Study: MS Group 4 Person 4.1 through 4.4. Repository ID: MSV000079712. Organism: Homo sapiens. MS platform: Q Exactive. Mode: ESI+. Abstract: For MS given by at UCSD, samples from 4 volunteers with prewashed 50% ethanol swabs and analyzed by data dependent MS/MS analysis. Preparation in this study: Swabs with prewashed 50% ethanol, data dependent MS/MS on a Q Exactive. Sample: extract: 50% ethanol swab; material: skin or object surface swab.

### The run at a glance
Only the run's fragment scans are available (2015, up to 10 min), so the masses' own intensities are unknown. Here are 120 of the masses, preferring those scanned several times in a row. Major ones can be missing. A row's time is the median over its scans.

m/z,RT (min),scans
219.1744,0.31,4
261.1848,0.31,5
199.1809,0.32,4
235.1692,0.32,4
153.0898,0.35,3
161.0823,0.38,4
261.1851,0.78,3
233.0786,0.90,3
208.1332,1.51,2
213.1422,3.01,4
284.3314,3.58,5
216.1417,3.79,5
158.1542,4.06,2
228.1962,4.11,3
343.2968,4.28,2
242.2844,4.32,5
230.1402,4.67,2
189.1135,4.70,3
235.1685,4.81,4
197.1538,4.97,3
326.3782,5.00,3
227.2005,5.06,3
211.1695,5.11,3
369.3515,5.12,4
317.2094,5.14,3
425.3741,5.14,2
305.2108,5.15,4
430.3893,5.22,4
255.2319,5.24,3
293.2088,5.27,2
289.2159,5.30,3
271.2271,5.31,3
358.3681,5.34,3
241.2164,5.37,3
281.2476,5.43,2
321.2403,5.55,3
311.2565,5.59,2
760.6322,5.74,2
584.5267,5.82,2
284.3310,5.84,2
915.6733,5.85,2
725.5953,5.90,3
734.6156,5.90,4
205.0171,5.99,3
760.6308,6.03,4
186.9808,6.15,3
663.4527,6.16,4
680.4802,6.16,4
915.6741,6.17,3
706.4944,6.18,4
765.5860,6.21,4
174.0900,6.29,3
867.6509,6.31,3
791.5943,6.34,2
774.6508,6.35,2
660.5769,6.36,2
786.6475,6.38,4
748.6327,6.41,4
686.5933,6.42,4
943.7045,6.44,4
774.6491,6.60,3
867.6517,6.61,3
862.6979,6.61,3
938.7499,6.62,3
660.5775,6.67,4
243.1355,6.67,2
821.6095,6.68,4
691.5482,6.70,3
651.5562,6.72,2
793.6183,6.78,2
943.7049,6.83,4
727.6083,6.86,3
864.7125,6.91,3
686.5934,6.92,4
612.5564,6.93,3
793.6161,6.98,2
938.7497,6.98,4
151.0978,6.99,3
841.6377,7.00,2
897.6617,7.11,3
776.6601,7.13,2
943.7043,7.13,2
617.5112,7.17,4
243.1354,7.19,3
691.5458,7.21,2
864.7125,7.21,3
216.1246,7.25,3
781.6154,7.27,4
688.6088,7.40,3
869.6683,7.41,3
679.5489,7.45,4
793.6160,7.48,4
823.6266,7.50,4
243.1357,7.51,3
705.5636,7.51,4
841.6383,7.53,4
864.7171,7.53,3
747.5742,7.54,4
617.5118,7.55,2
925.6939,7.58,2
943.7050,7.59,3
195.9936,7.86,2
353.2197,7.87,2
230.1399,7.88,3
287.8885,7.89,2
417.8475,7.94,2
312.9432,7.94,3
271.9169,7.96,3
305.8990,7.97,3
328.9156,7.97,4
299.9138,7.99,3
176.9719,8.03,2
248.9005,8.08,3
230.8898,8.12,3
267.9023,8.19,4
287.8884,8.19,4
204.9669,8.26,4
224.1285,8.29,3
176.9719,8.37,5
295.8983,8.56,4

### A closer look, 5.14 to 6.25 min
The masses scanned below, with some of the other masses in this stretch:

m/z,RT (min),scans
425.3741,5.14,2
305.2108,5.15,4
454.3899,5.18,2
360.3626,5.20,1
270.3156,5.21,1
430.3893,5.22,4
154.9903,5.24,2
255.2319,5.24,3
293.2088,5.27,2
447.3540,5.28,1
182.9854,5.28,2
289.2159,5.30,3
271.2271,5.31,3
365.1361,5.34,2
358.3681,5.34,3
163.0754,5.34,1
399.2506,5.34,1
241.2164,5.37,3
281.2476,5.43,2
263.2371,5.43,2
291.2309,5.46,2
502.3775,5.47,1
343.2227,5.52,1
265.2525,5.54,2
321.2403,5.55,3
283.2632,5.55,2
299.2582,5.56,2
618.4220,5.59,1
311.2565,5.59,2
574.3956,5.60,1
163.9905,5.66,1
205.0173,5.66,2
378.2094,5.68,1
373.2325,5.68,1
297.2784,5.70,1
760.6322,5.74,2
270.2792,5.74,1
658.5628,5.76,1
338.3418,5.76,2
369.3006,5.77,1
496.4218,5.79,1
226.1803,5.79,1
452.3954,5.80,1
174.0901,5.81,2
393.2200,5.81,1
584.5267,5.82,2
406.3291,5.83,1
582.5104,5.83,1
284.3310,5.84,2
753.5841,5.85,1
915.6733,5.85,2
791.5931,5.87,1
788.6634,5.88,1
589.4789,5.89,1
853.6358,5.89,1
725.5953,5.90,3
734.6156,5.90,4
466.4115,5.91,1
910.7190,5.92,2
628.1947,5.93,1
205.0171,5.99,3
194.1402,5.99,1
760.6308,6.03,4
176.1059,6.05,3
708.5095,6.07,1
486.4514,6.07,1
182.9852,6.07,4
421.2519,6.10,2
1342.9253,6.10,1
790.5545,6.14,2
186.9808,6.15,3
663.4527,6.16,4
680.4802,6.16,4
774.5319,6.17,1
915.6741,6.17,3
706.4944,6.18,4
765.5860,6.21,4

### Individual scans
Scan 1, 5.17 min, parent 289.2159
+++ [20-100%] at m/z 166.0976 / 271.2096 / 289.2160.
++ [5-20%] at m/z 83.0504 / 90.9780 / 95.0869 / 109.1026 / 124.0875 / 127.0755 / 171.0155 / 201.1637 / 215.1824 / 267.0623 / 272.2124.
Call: Tentative composition C19H29O2+.

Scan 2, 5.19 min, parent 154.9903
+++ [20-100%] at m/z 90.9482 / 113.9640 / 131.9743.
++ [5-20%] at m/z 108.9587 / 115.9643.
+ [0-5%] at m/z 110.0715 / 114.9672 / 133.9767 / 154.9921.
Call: Reads as inorganic or metal-containing ion. Confidence 0.80.

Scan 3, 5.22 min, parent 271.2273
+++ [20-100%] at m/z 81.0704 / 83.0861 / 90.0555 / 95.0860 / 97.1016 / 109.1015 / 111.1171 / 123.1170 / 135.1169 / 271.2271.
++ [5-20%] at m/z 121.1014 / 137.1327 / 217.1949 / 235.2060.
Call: C16H31O3+; most likely C16H30O3 as [M+H]+. No structure assigned. Confidence 0.89.
Peak assignments: 271.2271 C16H31O3+ precursor | 235.2060 C16H27O+ | 137.1327 C10H17+ | 135.1169 C10H15+ | 123.1170 C9H15+ | 121.1014 C9H13+ | 111.1171 C8H15+ | 109.1015 C8H13+ | 97.1016 C7H13+ | 95.0860 C7H11+ | 83.0861 C6H11+ | 81.0704 C6H9+

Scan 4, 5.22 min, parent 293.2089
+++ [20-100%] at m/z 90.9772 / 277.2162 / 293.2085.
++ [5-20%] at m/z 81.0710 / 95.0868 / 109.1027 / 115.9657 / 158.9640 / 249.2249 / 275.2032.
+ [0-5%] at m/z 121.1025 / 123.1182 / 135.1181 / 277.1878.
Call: Appears at about the same time as scan 3, and the two masses fit one molecule, C16H30O3, as [M+H]+ there and [M+Na]+ here. So this ion is probably C16H30NaO3+.

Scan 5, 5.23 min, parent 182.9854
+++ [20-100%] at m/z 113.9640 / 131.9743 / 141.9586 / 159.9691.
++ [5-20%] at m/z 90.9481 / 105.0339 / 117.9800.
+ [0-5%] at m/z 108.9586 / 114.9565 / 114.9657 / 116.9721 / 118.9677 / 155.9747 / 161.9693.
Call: Reads as inorganic or metal-containing ion. Confidence 0.80.

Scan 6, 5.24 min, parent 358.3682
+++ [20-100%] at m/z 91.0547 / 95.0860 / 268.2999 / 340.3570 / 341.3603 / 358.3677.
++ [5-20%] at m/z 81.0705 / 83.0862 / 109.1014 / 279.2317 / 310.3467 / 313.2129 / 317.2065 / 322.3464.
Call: The ion is C22H48NO2+.

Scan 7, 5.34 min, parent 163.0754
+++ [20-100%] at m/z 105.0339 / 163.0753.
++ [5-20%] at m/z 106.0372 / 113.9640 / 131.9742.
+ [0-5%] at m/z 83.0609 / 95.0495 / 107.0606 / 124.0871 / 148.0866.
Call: The ion is C10H11O2+. May be an in-source fragment. Confidence 0.99.
Peak assignments: 163.0753 C10H11O2+ precursor | 105.0339 C7H5O+

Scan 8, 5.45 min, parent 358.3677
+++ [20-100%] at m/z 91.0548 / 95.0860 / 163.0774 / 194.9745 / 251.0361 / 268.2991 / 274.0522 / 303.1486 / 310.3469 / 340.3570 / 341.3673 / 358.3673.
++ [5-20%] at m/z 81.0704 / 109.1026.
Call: Fragments with one fitting formula: 95.0860 C7H11+, 91.0548 C7H7+, 81.0704 C6H9+. Commonly read as 91.0548 (benzyl or tropylium), though other structures fit.

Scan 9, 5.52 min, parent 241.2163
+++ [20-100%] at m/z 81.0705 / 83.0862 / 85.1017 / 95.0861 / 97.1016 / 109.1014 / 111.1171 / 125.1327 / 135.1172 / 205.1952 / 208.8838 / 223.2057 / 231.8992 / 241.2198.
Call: C15H29O2+; most likely C15H28O2 as [M+H]+. No structure assigned. Confidence 0.96.
Peak assignments: 241.2198 C15H29O2+ precursor | 223.2057 C15H27O+ | 205.1952 C15H25+ | 125.1327 C9H17+ | 111.1171 C8H15+ | 109.1014 C8H13+ | 97.1016 C7H13+ | 95.0861 C7H11+ | 85.1017 C6H13+ | 83.0862 C6H11+ | 81.0705 C6H9+

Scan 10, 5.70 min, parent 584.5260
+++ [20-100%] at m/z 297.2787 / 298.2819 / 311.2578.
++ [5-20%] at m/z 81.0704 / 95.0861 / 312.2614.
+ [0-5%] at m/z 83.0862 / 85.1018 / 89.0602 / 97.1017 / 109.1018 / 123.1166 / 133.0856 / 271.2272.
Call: Fragments with one fitting formula: 95.0861 C7H11+, 81.0704 C6H9+.

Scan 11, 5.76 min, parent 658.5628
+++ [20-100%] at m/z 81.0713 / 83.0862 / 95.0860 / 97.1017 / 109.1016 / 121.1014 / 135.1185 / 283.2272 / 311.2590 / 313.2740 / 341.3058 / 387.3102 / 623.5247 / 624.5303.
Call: Tentative composition C38H76NO7+.
Peak assignments: 341.3058 C21H41O3+ | 313.2740 C19H37O3+ | 311.2590 C19H35O3+ | 283.2272 C17H31O3+ | 121.1014 C9H13+ | 109.1016 C8H13+ | 97.1017 C7H13+ | 95.0860 C7H11+ | 83.0862 C6H11+

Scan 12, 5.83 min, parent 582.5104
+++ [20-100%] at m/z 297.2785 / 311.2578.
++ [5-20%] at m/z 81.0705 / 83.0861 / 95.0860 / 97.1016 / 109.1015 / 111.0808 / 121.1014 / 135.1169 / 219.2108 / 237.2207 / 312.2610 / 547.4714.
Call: [M+NH4]+ of DG 16:1_16:1, C35H64O5 (rule-based lipid annotation). Chain lengths come from the fragments; sn-positions and double-bond positions are open.
Peak assignments: 219.2108 C16H27+ | 135.1169 C10H15+ | 121.1014 C9H13+ | 111.0808 C7H11O+ | 109.1015 C8H13+ | 97.1016 C7H13+ | 95.0860 C7H11+ | 83.0861 C6H11+ | 81.0705 C6H9+

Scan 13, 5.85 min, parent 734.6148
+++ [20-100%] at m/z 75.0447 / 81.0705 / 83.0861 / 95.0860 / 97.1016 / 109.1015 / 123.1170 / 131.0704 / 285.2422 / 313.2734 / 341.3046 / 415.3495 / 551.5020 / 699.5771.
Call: Fragments with one fitting formula: 123.1170 C9H15+, 109.1015 C8H13+, 97.1016 C7H13+, 95.0860 C7H11+, 83.0861 C6H11+, 81.0705 C6H9+, 75.0447 C3H7O2+.

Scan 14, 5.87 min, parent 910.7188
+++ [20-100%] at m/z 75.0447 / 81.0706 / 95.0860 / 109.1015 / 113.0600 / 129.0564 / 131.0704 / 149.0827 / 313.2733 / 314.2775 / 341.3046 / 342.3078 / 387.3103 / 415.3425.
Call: Fragments with one fitting formula: 149.0827 C7H9N4+, 131.0704 C6H11O3+, 113.0600 C6H9O2+, 109.1015 C8H13+, 95.0860 C7H11+, 81.0706 C6H9+, 75.0447 C3H7O2+.

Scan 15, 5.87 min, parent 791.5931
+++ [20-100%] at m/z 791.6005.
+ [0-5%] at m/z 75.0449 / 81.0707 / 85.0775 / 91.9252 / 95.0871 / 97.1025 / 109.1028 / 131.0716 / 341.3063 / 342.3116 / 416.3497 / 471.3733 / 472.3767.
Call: Fragments with one fitting formula: 81.0707 C6H9+, 75.0449 C3H7O2+.

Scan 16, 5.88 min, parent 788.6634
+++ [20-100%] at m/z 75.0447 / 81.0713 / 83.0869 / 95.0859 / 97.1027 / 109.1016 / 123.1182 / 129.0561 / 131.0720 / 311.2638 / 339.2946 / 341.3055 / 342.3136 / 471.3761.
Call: The ion is C45H90NO9+. Confidence 0.93.
Peak assignments: 341.3055 C21H41O3+ | 339.2946 C24H37N+• | 129.0561 C6H9O3+ | 123.1182 C9H15+ | 109.1016 C8H13+ | 95.0859 C7H11+ | 75.0447 C3H7O2+

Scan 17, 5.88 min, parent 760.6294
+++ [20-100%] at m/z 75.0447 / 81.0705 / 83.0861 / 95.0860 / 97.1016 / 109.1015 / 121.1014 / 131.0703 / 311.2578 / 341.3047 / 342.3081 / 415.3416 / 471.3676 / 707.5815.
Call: Fragments with one fitting formula: 121.1014 C9H13+, 109.1015 C8H13+, 97.1016 C7H13+, 95.0860 C7H11+, 83.0861 C6H11+, 81.0705 C6H9+, 75.0447 C3H7O2+.

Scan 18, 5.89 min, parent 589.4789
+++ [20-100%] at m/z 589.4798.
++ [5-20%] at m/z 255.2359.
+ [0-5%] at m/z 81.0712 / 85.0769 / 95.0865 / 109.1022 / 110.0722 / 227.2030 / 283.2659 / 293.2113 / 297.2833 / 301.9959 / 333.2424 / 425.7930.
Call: Fragments with one fitting formula: 109.1022 C8H13+, 95.0865 C7H11+, 85.0769 C4H9N2+.

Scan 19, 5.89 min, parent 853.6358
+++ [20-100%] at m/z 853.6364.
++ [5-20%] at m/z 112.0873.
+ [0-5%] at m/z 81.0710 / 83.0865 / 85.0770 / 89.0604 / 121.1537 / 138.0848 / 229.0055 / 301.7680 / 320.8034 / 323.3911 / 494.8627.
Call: Fragments with one fitting formula: 112.0873 C5H10N3+, 89.0604 C4H9O2+, 85.0770 C4H9N2+. Commonly read as 89.0604 (polyethylene glycol unit), though other structures fit.

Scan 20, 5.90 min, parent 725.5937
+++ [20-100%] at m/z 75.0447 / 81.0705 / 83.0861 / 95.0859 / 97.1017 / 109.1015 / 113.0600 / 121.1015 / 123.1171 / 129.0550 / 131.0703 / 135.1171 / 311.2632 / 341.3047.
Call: Fragments with one fitting formula: 135.1171 C10H15+, 129.0550 C6H9O3+, 123.1171 C9H15+, 121.1015 C9H13+, 113.0600 C6H9O2+, 109.1015 C8H13+, 97.1017 C7H13+, 95.0859 C7H11+, 83.0861 C6H11+, 81.0705 C6H9+, 75.0447 C3H7O2+.

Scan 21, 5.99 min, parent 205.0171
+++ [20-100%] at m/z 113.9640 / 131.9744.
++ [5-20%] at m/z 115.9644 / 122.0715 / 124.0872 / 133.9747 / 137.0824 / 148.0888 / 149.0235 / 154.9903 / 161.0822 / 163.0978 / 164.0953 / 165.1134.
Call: Reads as iron adduct ion (FeC7H9N4+). Confidence 0.77.

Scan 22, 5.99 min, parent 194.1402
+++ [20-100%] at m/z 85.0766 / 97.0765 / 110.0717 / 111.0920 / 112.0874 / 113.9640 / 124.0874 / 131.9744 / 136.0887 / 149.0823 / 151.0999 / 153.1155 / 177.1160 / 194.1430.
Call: Mass differences fit C2H7N to 149.0823. Fragments with one fitting formula: 124.0874 C6H10N3+, 112.0874 C5H10N3+, 111.0920 C6H11N2+, 110.0717 C5H8N3+, 97.0765 C5H9N2+, 85.0766 C4H9N2+. Commonly read as 110.0717 (histidine immonium), though other structures fit.

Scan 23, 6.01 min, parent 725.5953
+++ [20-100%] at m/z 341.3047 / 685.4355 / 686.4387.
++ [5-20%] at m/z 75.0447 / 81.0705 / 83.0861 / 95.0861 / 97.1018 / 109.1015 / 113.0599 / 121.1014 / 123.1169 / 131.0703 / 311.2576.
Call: Fragments with one fitting formula: 123.1169 C9H15+, 121.1014 C9H13+, 113.0599 C6H9O2+, 109.1015 C8H13+, 97.1018 C7H13+, 95.0861 C7H11+, 83.0861 C6H11+, 81.0705 C6H9+, 75.0447 C3H7O2+.

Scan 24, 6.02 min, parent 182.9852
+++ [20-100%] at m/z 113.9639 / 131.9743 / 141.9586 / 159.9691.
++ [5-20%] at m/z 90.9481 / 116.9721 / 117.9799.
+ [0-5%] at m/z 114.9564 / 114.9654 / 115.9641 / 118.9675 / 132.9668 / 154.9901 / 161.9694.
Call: Reads as inorganic or metal-containing ion. Confidence 0.80.

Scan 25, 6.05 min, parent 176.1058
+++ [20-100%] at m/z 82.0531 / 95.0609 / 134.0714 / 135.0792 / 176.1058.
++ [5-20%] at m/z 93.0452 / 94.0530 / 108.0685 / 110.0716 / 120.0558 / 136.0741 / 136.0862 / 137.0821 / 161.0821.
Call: Fragments with one fitting formula: 134.0714 C7H8N3+, 120.0558 C6H6N3+, 110.0716 C5H8N3+.

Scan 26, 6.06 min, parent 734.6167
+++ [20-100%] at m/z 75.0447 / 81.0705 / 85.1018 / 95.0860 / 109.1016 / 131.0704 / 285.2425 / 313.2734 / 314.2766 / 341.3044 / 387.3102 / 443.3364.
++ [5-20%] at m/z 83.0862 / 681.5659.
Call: Candidate ion formulas, none certain: C40H85N3O6P+ 0.17. Fragments with one fitting formula: 109.1016 C8H13+, 95.0860 C7H11+, 85.1018 C6H13+, 83.0862 C6H11+, 81.0705 C6H9+, 75.0447 C3H7O2+.

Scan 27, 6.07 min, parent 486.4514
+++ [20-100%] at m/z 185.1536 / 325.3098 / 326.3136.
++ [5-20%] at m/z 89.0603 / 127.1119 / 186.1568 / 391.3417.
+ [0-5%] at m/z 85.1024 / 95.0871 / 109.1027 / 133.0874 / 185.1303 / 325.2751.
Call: Tentative composition C29H60NO4+. Confidence 0.89.
Peak assignments: 185.1536 C11H21O2+ | 127.1119 C8H15O+
Candidates for C29H56O4 [M+NH4]+, with the chance of each: 3-octadecanoyloxyundecanoic acid, CCCCCCCCCCCCCCCCCC(=O)OC(CCCCCCCC)CC(=O)O: 13% | 7-octadecanoyloxyundecanoic acid, CCCCCCCCCCCCCCCCCC(=O)OC(CCCC)CCCCCC(=O)O: 4% | (3-dodecanoyloxy-2,2-dimethylpropyl) dodecanoate, CCCCCCCCCCCC(=O)OCC(C)(C)COC(=O)CCCCCCCCCCC: 4% | not listed: 79%

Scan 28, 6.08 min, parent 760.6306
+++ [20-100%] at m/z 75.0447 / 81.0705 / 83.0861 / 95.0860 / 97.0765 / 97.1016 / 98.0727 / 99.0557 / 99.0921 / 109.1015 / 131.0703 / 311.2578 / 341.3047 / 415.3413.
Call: Fragments with one fitting formula: 109.1015 C8H13+, 99.0921 C5H11N2+, 99.0557 C4H7N2O+, 97.1016 C7H13+, 97.0765 C5H9N2+, 95.0860 C7H11+, 83.0861 C6H11+, 81.0705 C6H9+, 75.0447 C3H7O2+.

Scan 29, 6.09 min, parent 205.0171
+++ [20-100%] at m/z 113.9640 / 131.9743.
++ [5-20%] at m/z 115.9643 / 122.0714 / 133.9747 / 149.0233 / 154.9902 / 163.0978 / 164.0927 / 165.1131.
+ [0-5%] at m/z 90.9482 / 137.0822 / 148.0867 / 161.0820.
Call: Reads as iron adduct ion (FeC7H9N4+). Confidence 0.77.

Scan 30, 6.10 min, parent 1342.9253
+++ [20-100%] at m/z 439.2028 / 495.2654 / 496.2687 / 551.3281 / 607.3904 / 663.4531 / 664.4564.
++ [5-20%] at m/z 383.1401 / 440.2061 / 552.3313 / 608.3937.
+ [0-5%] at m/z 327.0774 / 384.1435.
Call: The ion is C84H130NO8P2+. Another ion of the same compound would help confirm this. Much of the strong signal is not assigned to this ion.

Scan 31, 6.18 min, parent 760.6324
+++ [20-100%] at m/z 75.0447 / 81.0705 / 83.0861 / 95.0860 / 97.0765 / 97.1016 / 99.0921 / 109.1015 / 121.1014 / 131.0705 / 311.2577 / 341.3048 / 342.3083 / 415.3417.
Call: Fragments with one fitting formula: 131.0705 C6H11O3+, 121.1014 C9H13+, 109.1015 C8H13+, 99.0921 C5H11N2+, 97.1016 C7H13+, 97.0765 C5H9N2+, 95.0860 C7H11+, 83.0861 C6H11+, 81.0705 C6H9+, 75.0447 C3H7O2+.

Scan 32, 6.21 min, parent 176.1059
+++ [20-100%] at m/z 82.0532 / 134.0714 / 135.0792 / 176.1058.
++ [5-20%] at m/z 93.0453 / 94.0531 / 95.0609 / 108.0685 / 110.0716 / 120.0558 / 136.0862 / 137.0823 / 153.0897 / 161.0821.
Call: Fragments with one fitting formula: 134.0714 C7H8N3+, 120.0558 C6H6N3+, 110.0716 C5H8N3+.

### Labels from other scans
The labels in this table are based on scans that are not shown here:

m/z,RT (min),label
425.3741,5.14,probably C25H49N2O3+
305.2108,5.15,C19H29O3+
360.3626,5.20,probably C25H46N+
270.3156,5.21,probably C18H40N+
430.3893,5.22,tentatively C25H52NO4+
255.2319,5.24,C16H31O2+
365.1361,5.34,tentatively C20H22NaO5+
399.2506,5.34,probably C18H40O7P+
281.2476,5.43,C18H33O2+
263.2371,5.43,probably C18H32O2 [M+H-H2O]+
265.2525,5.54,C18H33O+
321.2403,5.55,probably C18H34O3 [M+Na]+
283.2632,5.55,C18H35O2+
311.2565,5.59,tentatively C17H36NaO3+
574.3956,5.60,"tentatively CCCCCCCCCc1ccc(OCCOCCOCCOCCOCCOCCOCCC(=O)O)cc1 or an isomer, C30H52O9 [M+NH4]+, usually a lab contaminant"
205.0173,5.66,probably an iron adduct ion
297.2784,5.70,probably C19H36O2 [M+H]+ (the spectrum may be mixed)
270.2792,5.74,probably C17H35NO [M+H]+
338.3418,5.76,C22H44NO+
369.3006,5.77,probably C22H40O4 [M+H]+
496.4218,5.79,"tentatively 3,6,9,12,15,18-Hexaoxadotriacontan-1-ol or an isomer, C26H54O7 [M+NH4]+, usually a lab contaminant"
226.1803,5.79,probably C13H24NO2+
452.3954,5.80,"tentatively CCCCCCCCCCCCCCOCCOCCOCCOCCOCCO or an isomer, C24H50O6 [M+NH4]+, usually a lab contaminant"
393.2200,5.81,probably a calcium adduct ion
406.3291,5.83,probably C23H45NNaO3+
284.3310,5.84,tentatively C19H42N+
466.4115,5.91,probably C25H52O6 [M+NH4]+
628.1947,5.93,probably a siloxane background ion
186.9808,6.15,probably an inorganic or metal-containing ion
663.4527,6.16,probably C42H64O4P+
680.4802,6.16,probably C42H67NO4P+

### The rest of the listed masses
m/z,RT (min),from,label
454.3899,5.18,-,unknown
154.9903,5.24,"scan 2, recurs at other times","probably an inorganic or metal-containing ion (perhaps background, or a peak's tail)"
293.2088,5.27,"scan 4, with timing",probably [M+Na]+ of the molecule that gives 271.2271 (C16H30O3)
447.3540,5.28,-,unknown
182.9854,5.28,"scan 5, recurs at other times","probably an inorganic or metal-containing ion (perhaps background, or a peak's tail)"
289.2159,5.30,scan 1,tentatively C19H29O2+
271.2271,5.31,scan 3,probably C16H30O3 [M+H]+
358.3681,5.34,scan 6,probably C22H48NO2+
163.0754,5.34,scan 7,C10H11O2+
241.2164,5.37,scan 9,probably C15H28O2 [M+H]+
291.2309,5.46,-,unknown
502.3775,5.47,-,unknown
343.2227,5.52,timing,probably [M+2Na-H]+ of the molecule that gives 321.2403 (C18H34O3)
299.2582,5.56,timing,probably [M+H]+ of the molecule that gives 321.2403 (C18H34O3)
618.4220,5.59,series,"likely a PEG-type polymer or detergent, in a series with steps of C2H4O"
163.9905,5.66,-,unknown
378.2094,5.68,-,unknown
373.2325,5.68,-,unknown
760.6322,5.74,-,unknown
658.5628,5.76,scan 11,tentatively C38H76NO7+
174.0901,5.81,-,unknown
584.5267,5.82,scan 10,unknown
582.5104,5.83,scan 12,"DG 16:1_16:1, C35H64O5 [M+NH4]+"
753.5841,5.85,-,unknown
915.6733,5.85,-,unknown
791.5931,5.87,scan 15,unknown
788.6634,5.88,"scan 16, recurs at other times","C45H90NO9+ (perhaps background, or a peak's tail)"
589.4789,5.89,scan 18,unknown
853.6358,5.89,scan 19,unknown
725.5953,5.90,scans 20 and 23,unknown
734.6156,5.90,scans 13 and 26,unknown
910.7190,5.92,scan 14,unknown
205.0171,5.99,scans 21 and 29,probably an iron adduct ion
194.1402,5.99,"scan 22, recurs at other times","unknown (perhaps background, or a peak's tail)"
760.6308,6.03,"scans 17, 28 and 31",unknown
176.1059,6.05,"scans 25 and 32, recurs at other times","unknown (perhaps background, or a peak's tail)"
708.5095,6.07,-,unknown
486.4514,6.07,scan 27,tentatively C29H60NO4+
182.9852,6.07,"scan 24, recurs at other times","probably an inorganic or metal-containing ion (perhaps background, or a peak's tail)"
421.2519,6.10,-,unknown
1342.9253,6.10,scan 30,probably C84H130NO8P2+ (the spectrum may be mixed)
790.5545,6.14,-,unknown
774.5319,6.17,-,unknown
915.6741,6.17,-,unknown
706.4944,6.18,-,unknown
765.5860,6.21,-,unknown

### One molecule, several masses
- At 5.31 min, 2 masses probably come from one molecule, C16H30O3: 271.2271 [M+H]+ and 293.2088 [M+Na]+.
- At 5.55 min, 3 masses probably come from one molecule, C18H34O3: 321.2403 [M+Na]+, 299.2582 [M+H]+ and 343.2227 [M+2Na-H]+.